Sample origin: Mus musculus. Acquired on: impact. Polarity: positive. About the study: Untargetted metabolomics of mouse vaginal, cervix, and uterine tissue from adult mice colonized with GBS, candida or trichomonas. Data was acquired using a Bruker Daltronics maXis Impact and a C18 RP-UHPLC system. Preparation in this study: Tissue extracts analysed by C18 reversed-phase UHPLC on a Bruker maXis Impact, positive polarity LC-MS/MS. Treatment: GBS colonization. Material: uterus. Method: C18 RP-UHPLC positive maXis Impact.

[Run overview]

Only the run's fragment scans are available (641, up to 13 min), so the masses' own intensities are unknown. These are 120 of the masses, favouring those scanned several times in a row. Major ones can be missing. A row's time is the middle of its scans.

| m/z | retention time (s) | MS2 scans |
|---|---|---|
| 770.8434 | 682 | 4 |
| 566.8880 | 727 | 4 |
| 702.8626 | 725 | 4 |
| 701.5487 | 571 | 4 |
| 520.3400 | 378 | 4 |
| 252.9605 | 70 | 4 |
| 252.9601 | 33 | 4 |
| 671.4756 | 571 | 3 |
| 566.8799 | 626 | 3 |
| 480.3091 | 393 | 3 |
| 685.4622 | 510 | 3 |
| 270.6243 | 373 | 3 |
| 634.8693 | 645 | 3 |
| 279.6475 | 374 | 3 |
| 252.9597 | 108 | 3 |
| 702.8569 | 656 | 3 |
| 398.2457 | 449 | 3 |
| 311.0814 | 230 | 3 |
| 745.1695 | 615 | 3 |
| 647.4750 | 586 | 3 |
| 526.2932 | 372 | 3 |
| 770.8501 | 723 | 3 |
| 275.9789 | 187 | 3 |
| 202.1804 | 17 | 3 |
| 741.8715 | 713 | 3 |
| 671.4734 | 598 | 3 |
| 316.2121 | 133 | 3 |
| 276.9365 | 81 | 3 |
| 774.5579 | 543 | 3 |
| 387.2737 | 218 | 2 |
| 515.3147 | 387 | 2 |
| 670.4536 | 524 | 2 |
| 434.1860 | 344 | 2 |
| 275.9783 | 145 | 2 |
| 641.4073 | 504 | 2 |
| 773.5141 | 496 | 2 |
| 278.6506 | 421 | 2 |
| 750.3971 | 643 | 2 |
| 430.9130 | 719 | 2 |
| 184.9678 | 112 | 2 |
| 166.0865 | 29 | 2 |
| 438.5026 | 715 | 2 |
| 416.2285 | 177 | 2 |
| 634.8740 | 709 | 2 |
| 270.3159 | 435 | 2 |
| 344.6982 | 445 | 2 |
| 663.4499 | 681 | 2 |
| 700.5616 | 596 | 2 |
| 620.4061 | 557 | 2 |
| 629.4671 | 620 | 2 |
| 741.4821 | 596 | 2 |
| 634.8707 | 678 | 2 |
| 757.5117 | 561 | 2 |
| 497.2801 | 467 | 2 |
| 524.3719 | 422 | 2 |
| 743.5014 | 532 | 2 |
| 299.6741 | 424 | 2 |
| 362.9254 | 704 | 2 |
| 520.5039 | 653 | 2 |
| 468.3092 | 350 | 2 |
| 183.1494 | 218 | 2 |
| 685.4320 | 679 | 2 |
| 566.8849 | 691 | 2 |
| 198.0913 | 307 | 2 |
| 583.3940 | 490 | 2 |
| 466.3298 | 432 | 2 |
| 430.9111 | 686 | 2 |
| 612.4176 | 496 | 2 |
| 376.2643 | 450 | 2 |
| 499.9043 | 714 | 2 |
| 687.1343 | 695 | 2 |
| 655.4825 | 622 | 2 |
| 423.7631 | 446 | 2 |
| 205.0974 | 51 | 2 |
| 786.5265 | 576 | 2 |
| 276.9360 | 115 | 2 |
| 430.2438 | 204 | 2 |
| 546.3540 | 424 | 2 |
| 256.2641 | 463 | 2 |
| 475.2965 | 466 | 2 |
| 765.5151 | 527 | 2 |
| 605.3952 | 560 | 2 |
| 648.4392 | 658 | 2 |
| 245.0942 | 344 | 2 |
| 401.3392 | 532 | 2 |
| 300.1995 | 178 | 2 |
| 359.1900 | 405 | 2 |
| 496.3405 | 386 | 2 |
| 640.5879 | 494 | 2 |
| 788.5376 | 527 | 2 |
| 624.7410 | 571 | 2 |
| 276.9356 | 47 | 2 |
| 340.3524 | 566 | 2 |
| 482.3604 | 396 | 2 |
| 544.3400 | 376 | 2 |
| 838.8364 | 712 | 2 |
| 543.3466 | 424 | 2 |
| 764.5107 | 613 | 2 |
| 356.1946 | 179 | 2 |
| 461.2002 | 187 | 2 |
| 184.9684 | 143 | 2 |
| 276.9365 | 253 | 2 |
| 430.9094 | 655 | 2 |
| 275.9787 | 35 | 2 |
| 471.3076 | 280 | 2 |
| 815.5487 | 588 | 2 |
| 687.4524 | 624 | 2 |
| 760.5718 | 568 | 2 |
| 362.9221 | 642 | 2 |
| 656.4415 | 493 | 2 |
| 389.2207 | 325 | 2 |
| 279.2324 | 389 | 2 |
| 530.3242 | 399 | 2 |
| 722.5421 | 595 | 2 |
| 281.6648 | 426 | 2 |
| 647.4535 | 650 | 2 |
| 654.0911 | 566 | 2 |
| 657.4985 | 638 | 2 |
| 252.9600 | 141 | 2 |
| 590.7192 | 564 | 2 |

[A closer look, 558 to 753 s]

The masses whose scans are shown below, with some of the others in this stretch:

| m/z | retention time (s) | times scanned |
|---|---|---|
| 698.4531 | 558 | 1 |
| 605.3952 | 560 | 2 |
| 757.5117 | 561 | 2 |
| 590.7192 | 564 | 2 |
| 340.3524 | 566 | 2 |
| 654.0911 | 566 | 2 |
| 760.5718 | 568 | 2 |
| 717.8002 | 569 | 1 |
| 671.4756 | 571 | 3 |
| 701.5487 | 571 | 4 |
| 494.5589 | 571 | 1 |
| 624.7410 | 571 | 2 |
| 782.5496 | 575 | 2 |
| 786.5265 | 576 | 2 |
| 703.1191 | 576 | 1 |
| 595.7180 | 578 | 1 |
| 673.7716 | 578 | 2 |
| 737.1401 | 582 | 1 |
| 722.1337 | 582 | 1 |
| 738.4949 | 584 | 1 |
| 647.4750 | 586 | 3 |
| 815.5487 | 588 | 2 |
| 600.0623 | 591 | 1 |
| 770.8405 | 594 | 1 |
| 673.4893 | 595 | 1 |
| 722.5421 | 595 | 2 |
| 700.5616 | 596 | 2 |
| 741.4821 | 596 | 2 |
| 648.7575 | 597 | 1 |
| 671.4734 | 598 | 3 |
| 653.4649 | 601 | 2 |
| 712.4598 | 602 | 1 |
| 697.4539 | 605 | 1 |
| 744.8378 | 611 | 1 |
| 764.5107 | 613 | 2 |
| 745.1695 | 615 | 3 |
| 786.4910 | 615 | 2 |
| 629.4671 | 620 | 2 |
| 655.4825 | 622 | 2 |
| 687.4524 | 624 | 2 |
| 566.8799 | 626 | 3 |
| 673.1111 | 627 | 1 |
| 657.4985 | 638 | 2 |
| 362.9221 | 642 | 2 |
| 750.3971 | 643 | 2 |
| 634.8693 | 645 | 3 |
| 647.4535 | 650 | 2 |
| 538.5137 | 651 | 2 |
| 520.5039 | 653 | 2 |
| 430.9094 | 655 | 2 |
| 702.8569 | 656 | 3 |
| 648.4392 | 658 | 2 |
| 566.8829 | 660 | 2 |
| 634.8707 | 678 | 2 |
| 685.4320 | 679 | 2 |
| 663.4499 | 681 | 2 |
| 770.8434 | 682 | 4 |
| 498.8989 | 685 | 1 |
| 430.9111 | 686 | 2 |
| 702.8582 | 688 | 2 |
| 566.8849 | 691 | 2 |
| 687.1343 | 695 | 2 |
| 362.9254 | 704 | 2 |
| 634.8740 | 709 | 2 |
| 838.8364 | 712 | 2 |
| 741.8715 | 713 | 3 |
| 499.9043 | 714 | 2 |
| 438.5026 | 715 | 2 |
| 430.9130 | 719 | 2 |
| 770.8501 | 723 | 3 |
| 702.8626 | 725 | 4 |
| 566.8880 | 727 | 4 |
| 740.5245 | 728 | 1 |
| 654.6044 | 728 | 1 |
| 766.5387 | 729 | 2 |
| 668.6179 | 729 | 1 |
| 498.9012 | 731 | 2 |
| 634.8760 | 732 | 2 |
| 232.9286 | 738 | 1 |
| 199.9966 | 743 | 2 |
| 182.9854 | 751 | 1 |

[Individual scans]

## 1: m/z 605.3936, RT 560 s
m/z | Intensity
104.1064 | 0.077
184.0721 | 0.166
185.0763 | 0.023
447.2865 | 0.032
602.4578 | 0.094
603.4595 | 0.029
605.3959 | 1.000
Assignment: A weak lead: PC 22:3, C30H54NO8P, [M+NH4]+. This scan alone may not settle the call. Estimated probability 0.66.
Fragment ions: 104.1064 C5H14NO+ | 447.2865 C23H44O6P+ loss of C7H14N2O2 | 605.3959 C30H58N2O8P+ precursor

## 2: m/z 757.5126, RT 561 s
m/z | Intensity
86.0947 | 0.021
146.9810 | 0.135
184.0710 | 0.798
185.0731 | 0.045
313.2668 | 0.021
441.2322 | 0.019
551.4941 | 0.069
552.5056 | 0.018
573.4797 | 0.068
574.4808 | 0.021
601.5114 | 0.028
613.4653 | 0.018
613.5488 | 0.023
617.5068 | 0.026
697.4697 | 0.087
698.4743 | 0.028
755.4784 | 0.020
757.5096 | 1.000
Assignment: Best ion formula, uncertain: C40H74N2O9P+. This scan alone may not settle the call.

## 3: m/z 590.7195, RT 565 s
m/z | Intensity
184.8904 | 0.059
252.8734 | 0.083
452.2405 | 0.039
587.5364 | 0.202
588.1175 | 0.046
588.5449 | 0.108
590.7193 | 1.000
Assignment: Reads as inorganic or metal-containing ion. This scan alone may not settle the call. Estimated probability 0.78.

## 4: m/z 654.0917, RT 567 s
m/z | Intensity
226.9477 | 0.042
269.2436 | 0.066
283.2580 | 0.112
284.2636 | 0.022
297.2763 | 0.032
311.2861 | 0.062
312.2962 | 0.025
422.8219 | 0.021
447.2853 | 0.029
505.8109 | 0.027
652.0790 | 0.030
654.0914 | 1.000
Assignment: Reads as inorganic or metal-containing ion. This scan alone may not settle the call. Estimated probability 0.71.

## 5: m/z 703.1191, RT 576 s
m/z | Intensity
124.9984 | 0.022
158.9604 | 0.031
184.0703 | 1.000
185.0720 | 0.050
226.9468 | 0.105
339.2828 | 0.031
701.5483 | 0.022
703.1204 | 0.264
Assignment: Level 4: C26H30F2N2O16 | [M+K]+.

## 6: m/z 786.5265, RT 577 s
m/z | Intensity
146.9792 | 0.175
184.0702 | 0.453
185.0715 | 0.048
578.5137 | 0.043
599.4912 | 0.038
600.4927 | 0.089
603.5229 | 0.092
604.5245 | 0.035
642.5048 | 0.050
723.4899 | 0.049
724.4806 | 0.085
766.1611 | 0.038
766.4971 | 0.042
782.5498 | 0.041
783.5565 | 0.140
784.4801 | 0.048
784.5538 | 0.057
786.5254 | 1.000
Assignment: Best ion formula, uncertain: C42H77NO10P+. This scan alone may not settle the call.

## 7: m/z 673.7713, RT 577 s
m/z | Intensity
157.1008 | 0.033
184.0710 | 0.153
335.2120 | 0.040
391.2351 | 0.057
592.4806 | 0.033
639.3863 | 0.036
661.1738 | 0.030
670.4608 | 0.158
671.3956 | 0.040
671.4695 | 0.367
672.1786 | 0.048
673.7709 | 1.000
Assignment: Reads as inorganic or metal-containing ion. This scan alone may not settle the call. Estimated probability 0.78.

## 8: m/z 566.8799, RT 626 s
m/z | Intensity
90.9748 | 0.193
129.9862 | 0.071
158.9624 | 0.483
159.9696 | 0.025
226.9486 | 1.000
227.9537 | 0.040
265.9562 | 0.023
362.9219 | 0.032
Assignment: Reads as inorganic or metal-containing ion. Estimated probability 0.80.

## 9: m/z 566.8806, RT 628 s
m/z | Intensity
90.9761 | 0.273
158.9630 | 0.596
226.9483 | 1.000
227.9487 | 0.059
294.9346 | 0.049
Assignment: Reads as inorganic or metal-containing ion. Estimated probability 0.80.

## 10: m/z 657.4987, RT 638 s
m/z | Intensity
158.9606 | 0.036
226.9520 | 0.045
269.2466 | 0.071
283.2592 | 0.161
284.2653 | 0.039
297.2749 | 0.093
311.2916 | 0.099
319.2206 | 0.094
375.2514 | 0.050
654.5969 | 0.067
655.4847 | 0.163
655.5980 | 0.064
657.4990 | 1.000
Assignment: Best ion formula, uncertain: C39H68NaO6+. The selected precursor is its M+2 isotope peak.

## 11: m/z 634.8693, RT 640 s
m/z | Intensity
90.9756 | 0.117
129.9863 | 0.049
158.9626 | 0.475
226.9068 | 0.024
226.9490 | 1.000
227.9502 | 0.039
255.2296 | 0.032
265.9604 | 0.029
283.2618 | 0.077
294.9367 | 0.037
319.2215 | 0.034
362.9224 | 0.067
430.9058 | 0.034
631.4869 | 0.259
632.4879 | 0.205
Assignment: Reads as inorganic or metal-containing ion. Estimated probability 0.80.

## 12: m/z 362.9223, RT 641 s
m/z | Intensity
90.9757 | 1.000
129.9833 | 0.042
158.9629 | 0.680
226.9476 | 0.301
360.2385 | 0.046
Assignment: Reads as inorganic or metal-containing ion. Estimated probability 0.80.

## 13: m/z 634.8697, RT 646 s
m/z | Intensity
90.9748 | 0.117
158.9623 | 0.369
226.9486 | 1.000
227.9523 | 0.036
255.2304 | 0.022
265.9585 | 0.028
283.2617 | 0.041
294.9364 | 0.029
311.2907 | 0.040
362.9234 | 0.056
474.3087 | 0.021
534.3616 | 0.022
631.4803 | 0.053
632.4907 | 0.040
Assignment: Reads as inorganic or metal-containing ion. Estimated probability 0.80.

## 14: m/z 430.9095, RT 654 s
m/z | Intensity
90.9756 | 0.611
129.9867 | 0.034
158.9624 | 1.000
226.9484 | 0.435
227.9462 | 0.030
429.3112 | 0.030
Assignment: Reads as inorganic or metal-containing ion. Estimated probability 0.80.

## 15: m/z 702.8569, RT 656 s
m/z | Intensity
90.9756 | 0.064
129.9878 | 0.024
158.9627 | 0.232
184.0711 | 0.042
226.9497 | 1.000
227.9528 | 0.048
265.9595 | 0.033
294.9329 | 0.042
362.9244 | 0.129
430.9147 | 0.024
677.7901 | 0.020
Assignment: Likely salt cluster ion: C7H14O21P2Na9+. Estimated probability 0.82.

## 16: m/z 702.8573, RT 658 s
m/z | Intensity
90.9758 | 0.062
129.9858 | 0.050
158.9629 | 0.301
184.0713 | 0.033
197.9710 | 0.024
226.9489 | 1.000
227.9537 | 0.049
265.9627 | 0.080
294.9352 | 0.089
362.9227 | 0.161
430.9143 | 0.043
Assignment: Likely salt cluster ion: C7H14O21P2Na9+. Estimated probability 0.82.

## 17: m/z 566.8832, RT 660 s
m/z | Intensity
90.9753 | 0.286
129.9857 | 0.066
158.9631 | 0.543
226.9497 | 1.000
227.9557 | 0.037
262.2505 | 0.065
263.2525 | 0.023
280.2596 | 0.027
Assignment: Reads as inorganic or metal-containing ion. Estimated probability 0.80.

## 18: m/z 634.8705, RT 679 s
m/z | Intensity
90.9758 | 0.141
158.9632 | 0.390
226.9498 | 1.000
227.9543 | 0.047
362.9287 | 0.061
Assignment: Reads as inorganic or metal-containing ion. Estimated probability 0.80.

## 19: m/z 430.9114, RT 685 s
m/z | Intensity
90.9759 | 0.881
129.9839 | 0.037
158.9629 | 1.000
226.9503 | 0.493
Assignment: Reads as salt cluster ion. Estimated probability 0.80.

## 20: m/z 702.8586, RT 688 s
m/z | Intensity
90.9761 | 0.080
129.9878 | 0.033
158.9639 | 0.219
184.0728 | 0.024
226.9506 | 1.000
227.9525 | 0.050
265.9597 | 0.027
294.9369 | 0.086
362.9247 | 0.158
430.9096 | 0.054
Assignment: Reads as salt cluster ion. Estimated probability 0.82.

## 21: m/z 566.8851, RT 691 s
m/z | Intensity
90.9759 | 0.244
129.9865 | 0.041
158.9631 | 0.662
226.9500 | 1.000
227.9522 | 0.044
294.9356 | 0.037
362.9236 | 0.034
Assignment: Reads as salt cluster ion. Estimated probability 0.80.

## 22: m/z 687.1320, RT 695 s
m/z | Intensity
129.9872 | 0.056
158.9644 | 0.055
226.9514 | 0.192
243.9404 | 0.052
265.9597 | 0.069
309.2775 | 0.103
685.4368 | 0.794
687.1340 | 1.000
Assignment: Reads as inorganic or metal-containing ion. This scan alone may not settle the call. Estimated probability 0.78.

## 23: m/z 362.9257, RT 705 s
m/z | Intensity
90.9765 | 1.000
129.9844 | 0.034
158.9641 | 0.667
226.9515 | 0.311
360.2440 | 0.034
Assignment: Reads as salt cluster ion. Estimated probability 0.80.

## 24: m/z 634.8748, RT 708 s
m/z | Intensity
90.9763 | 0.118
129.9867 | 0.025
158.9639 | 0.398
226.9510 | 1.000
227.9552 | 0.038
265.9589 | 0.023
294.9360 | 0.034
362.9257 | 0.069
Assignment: Reads as salt cluster ion. Estimated probability 0.80.

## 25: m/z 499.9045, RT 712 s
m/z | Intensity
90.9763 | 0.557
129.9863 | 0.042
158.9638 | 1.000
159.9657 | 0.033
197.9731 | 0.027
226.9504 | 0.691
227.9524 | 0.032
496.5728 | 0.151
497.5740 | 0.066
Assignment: Reads as inorganic or metal-containing ion. Estimated probability 0.80.

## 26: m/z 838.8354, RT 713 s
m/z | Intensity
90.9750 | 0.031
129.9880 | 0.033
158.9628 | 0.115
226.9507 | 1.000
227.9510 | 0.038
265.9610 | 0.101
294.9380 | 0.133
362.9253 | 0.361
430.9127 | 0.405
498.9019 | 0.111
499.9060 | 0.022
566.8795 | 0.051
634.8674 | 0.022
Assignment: Reads as salt cluster ion. Estimated probability 0.89.

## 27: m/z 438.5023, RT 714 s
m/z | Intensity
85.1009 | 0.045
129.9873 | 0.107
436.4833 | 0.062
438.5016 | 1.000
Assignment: Best ion formula, uncertain: C30H64N+. This scan alone may not settle the call.

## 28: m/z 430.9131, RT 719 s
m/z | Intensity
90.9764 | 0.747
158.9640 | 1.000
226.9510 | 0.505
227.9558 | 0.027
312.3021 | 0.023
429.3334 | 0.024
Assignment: Reads as salt cluster ion. Estimated probability 0.80.

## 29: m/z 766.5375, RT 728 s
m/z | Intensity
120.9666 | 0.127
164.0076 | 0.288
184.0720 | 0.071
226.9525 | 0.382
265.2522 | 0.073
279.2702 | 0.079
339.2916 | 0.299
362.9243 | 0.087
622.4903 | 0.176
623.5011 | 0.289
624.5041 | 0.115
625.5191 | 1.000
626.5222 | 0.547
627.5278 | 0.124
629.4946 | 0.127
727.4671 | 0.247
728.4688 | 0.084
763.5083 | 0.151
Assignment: The ion is C43H77NO8P+. Estimated probability 0.97.
Fragment ions: 265.2522 C18H33O+ | 339.2916 C24H37N+• | 625.5191 C41H69O4+ loss of C2H8NO4P | 629.4946 C39H68NO3P+•

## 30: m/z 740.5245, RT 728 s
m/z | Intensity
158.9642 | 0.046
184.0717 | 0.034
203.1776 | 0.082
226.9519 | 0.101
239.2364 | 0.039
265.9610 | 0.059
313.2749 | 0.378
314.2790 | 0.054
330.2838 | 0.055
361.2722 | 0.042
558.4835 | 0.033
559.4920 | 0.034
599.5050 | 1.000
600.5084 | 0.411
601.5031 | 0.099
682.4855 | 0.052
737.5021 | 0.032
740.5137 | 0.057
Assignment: [M+H]+ of PE 36:4, C41H74NO8P (rule-based lipid annotation).
Fragment ions: 313.2749 C19H37O3+ | 361.2722 C23H37O3+ | 599.5050 C39H67O4+ loss of C2H8NO4P

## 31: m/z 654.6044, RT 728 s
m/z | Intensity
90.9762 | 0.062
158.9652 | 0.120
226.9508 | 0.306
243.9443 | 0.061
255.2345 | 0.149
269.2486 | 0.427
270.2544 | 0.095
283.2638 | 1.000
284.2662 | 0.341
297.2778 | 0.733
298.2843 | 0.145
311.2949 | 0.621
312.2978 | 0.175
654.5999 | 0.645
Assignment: Best ion formula, uncertain: C40H80NO5+.
Fragment ions: 269.2486 C17H33O2+ | 283.2638 C18H35O2+ | 297.2778 C19H37O2+ | 311.2949 C20H39O2+ | 654.5999 C40H80NO5+ precursor

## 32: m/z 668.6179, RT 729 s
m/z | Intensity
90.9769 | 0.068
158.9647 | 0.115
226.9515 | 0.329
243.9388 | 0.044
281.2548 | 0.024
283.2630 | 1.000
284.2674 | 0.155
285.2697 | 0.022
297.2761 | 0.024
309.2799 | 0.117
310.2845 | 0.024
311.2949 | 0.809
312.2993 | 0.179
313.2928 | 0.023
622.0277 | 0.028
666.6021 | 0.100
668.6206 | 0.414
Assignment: Best ion formula, uncertain: C41H82NO5+.
Fragment ions: 283.2630 C18H35O2+ | 309.2799 C20H37O2+ | 311.2949 C20H39O2+ | 668.6206 C41H82NO5+ precursor

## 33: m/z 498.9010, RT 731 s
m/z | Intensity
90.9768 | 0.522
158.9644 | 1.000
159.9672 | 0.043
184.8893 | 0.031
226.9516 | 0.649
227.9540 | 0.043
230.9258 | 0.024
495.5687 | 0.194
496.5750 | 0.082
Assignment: Reads as salt cluster ion. Estimated probability 0.96.

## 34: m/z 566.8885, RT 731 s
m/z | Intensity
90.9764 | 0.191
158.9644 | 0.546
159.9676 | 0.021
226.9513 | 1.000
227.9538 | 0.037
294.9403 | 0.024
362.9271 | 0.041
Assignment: Reads as salt cluster ion. Estimated probability 0.80.

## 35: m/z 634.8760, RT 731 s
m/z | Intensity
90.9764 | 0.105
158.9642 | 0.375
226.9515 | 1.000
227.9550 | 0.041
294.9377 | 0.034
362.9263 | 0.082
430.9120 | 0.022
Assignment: Reads as salt cluster ion. Estimated probability 0.80.

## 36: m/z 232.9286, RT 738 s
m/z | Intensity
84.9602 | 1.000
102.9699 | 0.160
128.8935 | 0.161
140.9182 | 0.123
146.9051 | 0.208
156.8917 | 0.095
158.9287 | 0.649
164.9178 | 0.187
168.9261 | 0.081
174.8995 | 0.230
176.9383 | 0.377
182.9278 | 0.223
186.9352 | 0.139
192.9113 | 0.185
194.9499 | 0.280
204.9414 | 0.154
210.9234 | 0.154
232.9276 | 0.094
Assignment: Reads as inorganic or metal-containing ion. Estimated probability 0.80.

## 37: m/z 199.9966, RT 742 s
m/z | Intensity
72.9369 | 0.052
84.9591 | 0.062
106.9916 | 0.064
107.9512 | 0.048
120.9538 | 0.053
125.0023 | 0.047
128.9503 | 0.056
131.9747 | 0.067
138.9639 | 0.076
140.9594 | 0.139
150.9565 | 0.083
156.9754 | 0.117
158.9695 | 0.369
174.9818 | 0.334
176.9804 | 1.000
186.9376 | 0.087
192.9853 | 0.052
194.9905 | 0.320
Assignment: Reads as inorganic or metal-containing ion. Estimated probability 0.80.

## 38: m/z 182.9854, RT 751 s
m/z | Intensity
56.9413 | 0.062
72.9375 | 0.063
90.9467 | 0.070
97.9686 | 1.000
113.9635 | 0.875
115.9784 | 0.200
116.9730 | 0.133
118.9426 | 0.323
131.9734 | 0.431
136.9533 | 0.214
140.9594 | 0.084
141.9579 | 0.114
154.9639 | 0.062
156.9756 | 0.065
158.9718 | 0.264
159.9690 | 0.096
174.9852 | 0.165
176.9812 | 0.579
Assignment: Reads as inorganic or metal-containing ion. Estimated probability 0.80.

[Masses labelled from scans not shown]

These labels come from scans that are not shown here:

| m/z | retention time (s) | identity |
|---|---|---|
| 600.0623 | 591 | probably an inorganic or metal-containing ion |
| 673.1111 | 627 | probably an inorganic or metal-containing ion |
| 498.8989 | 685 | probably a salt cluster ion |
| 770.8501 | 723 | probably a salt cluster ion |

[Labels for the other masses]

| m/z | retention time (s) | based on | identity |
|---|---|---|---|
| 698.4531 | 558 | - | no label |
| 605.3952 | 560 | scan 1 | tentatively PC 22:3, C30H54NO8P [M+NH4]+ |
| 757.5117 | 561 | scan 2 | tentatively C40H74N2O9P+ |
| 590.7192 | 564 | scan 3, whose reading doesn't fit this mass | no label |
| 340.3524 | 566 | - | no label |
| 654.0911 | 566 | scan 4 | probably an inorganic or metal-containing ion |
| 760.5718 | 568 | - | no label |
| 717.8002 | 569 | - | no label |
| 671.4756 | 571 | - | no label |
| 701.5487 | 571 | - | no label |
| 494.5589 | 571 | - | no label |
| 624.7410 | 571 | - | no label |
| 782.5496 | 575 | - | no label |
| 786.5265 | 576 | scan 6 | tentatively C42H77NO10P+ |
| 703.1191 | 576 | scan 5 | probably C26H30F2N2O16 [M+K]+ |
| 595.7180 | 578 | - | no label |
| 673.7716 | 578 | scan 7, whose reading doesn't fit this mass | no label |
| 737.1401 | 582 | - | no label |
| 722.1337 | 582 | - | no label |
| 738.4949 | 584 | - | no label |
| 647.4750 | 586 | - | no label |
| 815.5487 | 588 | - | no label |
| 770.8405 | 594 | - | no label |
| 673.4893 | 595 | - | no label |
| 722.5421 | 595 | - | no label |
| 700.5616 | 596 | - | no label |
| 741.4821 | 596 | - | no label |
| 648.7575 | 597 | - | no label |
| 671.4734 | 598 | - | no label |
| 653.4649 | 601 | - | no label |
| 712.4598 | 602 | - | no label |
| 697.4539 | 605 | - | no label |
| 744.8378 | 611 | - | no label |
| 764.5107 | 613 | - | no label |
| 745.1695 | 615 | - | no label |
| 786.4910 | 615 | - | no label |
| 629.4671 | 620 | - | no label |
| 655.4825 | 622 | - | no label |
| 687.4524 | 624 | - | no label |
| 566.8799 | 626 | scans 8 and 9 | probably an inorganic or metal-containing ion |
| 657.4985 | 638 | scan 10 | perhaps an isotope peak of C39H68NaO6+ |
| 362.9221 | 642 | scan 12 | probably an inorganic or metal-containing ion |
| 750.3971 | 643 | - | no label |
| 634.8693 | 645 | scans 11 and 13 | probably an inorganic or metal-containing ion |
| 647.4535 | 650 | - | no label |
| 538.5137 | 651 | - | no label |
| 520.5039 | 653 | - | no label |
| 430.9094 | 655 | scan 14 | probably an inorganic or metal-containing ion |
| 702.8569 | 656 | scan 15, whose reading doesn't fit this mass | no label |
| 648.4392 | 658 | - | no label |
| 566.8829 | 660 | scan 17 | probably an inorganic or metal-containing ion |
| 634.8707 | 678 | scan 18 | probably an inorganic or metal-containing ion |
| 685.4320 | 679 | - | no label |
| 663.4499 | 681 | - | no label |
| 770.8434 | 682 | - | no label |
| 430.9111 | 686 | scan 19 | probably a salt cluster ion |
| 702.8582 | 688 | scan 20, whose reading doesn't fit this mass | no label |
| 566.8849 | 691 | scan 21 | probably a salt cluster ion |
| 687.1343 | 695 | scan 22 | probably an inorganic or metal-containing ion |
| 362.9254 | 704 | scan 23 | probably a salt cluster ion |
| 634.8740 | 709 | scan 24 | probably a salt cluster ion |
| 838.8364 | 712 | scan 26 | probably a salt cluster ion |
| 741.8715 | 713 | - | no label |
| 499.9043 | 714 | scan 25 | probably an inorganic or metal-containing ion |
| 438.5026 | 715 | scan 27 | tentatively C30H64N+ |
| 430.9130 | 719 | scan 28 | probably a salt cluster ion |
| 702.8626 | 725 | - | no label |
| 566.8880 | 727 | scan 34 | probably a salt cluster ion |
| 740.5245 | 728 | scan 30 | PE 36:4, C41H74NO8P [M+H]+ |
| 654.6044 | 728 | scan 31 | tentatively C40H80NO5+ |
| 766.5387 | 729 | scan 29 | C43H77NO8P+ |
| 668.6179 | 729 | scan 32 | tentatively C41H82NO5+ |
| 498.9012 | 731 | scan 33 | probably a salt cluster ion |
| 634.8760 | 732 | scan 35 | probably a salt cluster ion |
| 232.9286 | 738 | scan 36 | probably an inorganic or metal-containing ion |
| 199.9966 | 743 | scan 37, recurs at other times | probably an inorganic or metal-containing ion (perhaps background, or a peak's tail) |
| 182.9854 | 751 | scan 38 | probably an inorganic or metal-containing ion |